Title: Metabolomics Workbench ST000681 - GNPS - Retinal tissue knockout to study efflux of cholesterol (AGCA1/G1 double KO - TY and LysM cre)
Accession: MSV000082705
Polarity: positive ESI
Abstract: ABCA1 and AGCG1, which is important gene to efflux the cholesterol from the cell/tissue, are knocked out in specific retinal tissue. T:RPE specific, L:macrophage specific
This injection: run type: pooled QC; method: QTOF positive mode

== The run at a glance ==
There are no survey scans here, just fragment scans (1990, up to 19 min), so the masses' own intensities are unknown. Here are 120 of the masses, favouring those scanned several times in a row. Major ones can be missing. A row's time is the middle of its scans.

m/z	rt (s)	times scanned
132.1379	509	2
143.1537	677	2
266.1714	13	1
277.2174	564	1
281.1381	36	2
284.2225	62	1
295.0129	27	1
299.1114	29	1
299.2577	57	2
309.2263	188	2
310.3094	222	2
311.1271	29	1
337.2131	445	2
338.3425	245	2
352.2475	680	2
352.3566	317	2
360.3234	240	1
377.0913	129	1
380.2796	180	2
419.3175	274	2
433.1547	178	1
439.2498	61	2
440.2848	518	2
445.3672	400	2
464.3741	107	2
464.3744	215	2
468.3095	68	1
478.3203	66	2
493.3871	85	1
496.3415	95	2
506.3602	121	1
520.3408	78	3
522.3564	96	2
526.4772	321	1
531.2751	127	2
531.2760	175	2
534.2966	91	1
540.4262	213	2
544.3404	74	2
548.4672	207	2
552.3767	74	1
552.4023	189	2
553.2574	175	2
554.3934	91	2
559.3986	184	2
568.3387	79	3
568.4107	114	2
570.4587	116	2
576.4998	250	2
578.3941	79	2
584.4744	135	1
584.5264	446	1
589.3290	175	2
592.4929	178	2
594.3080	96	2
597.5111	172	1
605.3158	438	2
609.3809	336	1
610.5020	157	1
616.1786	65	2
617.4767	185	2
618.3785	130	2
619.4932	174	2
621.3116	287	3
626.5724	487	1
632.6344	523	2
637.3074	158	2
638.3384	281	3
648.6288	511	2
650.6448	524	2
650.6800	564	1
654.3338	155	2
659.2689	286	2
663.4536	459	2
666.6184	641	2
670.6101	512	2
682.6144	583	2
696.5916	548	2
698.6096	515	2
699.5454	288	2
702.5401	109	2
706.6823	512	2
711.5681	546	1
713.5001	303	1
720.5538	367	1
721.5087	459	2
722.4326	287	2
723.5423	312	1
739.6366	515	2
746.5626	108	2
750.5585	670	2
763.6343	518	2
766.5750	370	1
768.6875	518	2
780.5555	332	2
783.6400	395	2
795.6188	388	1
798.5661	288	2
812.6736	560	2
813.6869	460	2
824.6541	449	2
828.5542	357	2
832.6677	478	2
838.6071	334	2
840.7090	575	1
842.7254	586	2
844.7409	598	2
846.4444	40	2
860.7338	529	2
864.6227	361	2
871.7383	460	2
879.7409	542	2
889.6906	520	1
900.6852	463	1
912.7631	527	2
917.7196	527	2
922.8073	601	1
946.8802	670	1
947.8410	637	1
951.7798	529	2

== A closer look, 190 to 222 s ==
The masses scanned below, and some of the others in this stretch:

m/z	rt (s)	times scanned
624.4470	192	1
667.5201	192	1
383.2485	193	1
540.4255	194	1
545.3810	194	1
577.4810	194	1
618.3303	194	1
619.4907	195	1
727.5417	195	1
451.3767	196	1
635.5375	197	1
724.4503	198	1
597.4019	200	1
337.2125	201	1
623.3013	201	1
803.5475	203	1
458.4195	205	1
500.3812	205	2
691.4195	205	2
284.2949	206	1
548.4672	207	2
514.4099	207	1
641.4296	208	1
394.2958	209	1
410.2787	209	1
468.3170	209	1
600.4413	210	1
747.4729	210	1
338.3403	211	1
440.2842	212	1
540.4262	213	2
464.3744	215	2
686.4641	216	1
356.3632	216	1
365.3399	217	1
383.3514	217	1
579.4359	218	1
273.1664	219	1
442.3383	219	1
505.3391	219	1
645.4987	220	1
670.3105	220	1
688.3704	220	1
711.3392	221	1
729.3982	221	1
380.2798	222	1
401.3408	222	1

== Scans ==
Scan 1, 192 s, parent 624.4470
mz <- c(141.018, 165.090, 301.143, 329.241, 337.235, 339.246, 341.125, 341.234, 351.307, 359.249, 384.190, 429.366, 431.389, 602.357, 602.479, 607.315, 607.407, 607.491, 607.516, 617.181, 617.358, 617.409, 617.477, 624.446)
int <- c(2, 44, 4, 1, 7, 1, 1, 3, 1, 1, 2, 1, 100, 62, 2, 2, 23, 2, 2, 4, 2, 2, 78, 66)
Ion formula C35H62NO8+; adduct and structure open. A better scan would help confirm this.

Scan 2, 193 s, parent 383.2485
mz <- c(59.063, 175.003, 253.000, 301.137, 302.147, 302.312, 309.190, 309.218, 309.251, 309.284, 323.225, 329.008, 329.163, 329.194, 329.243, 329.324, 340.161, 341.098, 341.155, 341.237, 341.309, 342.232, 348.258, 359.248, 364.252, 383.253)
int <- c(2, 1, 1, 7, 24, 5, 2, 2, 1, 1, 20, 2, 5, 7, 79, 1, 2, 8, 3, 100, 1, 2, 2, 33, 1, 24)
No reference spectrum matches. Formula: undetermined. Mass differences fit C2H2O to 341.237, C2H4O2 to 323.225.

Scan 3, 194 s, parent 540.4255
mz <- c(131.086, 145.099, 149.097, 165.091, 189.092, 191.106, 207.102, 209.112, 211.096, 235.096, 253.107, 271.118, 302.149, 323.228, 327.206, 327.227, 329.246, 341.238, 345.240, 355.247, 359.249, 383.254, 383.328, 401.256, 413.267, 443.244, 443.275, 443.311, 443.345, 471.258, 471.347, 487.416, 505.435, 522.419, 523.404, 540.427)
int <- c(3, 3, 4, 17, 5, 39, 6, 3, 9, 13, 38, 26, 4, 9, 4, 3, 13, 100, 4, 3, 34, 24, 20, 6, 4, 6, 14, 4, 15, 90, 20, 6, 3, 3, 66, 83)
Best ion formula, uncertain: C31H58NO6+. Another ion of the same compound would help confirm this. Much of the strong signal is not assigned to this ion.

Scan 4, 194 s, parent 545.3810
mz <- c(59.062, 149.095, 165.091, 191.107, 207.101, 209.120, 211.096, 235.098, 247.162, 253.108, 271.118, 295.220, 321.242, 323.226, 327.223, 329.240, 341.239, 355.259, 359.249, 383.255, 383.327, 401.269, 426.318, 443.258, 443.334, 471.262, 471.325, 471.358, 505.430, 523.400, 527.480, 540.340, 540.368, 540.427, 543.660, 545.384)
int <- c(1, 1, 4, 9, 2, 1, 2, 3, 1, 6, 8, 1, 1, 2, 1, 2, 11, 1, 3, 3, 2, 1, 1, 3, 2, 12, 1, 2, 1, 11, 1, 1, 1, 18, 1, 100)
Assigned product ions: 383.255 C23H36NaO3+, 271.118 C13H19O6+, 253.108 C13H17O5+, 211.096 C11H15O4+, 191.107 C12H15O2+, 165.091 C10H13O2+. Best ion formula, uncertain: C31H54NaO6+.

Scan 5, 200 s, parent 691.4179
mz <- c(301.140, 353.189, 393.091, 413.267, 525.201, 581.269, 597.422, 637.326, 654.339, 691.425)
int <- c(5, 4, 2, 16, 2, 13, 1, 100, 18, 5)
Best ion formula, uncertain: C40H60NaO8+. Much of the strong signal is not assigned to this ion.

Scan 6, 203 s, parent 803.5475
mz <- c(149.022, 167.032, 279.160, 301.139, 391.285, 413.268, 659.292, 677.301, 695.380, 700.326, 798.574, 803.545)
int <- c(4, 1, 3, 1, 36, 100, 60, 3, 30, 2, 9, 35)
Best ion formula, uncertain: C48H76NaO8+. (p = 0.87) Likely class: Benzene and substituted derivatives.

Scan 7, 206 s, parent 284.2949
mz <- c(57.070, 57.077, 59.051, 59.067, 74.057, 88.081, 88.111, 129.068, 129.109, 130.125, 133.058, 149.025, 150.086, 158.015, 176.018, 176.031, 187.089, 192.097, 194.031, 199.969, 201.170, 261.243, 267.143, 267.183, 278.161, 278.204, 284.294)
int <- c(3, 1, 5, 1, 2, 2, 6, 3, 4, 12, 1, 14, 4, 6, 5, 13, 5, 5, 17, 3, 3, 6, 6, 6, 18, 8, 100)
Assigned ions: 88.111 C5H14N+, 57.070 C4H9+. Best ion formula, uncertain: C18H38NO+.

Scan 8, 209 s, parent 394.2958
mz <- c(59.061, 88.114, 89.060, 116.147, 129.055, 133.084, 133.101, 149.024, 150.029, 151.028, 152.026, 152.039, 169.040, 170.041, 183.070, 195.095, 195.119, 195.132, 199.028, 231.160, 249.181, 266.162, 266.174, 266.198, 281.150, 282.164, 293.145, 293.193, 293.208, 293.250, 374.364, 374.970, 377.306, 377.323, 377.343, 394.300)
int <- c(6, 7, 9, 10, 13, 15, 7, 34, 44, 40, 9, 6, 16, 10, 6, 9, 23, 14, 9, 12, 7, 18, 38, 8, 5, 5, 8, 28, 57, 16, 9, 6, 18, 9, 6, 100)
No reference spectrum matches. Formula: undetermined. Low-mass fragments fit 150.029 C6H4N3O2+, 133.101 C10H13+, 129.055 C6H9O3+, 89.060 C4H9O2+, 59.061 C2H7N2+.

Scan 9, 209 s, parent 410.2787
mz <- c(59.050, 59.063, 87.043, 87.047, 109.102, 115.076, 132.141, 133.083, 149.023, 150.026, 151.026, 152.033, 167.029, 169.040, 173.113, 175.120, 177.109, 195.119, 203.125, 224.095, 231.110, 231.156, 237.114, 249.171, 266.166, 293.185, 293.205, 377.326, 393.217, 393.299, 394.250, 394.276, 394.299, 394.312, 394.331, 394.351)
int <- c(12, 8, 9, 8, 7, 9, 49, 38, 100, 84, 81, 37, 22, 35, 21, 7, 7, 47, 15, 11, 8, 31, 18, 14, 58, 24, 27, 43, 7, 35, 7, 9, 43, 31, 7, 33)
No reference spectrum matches. Formula: undetermined. Low-mass fragments fit 115.076 C6H11O2+, 87.043 C4H7O2+.

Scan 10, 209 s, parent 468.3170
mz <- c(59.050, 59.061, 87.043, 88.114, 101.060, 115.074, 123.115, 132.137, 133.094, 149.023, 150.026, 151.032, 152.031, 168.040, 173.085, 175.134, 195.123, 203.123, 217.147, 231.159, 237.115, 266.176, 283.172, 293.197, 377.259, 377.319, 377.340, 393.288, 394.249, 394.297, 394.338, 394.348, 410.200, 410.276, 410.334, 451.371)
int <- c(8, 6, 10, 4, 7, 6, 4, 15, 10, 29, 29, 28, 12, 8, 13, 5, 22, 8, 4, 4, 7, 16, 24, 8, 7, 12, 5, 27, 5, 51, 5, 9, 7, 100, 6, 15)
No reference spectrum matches. Formula: undetermined. Low-mass fragments fit 168.040 C6H6N3O3+, 101.060 C5H9O2+, 87.043 C4H7O2+, 59.061 C2H7N2+.

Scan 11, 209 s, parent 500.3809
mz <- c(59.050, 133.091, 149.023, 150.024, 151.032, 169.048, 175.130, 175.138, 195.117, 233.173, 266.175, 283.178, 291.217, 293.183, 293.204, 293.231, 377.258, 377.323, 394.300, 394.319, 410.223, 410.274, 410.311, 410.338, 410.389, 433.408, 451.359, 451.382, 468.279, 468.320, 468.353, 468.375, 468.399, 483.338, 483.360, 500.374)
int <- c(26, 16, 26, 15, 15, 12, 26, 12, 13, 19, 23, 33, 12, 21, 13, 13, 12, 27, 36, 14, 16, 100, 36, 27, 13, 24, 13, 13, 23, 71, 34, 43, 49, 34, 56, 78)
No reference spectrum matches. Formula: undetermined. Mass differences fit CH4O to 468.353.

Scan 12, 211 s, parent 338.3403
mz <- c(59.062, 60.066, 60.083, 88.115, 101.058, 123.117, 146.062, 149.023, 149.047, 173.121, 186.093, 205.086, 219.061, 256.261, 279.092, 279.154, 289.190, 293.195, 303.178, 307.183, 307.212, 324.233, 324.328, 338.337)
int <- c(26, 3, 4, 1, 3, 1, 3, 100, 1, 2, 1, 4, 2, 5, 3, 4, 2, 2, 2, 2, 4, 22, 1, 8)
Best ion formula, uncertain: C22H44NO+. A better scan would help confirm this. Much of the strong signal is not assigned to this ion.

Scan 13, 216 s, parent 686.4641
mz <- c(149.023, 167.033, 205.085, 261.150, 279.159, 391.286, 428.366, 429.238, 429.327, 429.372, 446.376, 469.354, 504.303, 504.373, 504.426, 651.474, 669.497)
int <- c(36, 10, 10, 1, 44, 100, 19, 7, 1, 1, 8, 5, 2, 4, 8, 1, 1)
Best ion formula, uncertain: C40H64NO8+. Another ion of the same compound would help confirm this. (p = 0.62)

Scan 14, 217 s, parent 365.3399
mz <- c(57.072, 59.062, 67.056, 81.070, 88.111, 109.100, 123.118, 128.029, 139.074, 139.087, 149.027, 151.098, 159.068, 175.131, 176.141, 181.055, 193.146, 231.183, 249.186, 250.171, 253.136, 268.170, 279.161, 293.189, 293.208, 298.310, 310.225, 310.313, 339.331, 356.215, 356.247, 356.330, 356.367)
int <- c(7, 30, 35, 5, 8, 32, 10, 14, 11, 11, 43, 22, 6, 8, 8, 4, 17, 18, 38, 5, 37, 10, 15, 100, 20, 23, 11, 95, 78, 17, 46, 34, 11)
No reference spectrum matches. Formula: undetermined. Low-mass fragments fit 139.087 C7H11N2O+, 88.111 C5H14N+, 81.070 C6H9+.

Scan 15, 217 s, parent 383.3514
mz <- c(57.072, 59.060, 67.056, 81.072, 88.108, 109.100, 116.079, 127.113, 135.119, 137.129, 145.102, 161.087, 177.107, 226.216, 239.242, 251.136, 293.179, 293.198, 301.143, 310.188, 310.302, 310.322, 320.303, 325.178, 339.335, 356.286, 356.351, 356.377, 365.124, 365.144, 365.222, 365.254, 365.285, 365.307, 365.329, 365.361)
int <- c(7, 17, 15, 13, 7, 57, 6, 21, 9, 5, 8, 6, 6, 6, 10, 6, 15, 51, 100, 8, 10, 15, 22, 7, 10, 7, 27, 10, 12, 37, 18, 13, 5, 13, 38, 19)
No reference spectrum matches. Formula: undetermined. Low-mass fragments fit 109.100 C8H13+, 59.060 C2H7N2+.

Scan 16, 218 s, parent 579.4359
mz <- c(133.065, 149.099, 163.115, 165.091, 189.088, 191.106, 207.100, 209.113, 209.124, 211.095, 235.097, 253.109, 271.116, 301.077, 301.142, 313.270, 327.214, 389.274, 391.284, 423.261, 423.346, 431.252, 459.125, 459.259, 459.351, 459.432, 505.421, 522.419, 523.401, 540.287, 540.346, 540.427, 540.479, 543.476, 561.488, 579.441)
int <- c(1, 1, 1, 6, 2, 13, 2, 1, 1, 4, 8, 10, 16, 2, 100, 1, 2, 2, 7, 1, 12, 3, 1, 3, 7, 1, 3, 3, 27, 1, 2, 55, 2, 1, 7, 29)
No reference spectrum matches. Ranked ion formulas (unconfirmed): C33H59N2O6+, score 0.14.

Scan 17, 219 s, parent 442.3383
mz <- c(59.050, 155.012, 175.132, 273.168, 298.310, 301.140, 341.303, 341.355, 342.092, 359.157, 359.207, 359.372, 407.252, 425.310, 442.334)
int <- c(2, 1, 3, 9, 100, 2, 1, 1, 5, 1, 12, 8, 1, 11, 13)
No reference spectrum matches. Formula: undetermined. Mass differences fit NH3 to 425.310.

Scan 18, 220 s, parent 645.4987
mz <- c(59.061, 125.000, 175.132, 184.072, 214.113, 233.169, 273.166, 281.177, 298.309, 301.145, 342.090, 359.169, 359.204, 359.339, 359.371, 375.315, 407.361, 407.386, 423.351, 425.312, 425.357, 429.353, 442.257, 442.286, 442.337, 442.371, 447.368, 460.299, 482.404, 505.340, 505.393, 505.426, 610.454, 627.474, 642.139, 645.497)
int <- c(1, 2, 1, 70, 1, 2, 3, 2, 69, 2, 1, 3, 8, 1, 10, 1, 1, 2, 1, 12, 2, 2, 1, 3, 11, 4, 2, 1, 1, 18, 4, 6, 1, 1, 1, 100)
Fragment formulas: 505.340 C25H50N2O6P+, 425.312 C20H46N2O5P+, 298.309 C19H40NO+, 184.072 C5H15NO4P+. SM 30:2;O2, C35H69N2O6P, [M+H]+; sphingomyelin by its class-specific fragments. Only the total of carbons and double bonds is known.

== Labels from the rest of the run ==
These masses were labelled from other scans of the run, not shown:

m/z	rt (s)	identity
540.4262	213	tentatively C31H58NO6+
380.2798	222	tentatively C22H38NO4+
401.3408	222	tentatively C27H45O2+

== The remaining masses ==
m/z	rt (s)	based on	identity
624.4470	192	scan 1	probably C35H62NO8+
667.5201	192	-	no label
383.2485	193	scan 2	no label
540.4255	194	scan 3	tentatively C31H58NO6+ (the spectrum may be mixed)
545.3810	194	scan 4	tentatively C31H54NaO6+
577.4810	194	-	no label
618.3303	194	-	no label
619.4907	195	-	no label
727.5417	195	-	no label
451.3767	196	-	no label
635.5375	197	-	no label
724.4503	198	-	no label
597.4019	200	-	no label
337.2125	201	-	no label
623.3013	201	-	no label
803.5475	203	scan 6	tentatively C48H76NaO8+
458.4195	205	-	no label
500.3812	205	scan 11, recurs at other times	no label (perhaps background, or a peak's tail)
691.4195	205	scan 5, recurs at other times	tentatively C40H60NaO8+ (the spectrum may be mixed) (perhaps background, or a peak's tail)
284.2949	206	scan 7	tentatively C18H38NO+
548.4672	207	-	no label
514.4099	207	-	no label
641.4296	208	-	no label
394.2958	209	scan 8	no label
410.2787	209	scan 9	no label
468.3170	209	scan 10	no label
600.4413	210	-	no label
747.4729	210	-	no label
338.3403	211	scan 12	tentatively C22H44NO+ (the spectrum may be mixed)
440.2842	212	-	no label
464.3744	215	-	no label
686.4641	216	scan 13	tentatively C40H64NO8+
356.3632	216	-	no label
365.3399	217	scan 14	no label
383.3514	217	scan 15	no label
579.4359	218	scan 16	no label
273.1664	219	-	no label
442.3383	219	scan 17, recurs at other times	no label (perhaps background, or a peak's tail)
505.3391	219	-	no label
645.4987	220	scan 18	SM 30:2;O2, C35H69N2O6P [M+H]+
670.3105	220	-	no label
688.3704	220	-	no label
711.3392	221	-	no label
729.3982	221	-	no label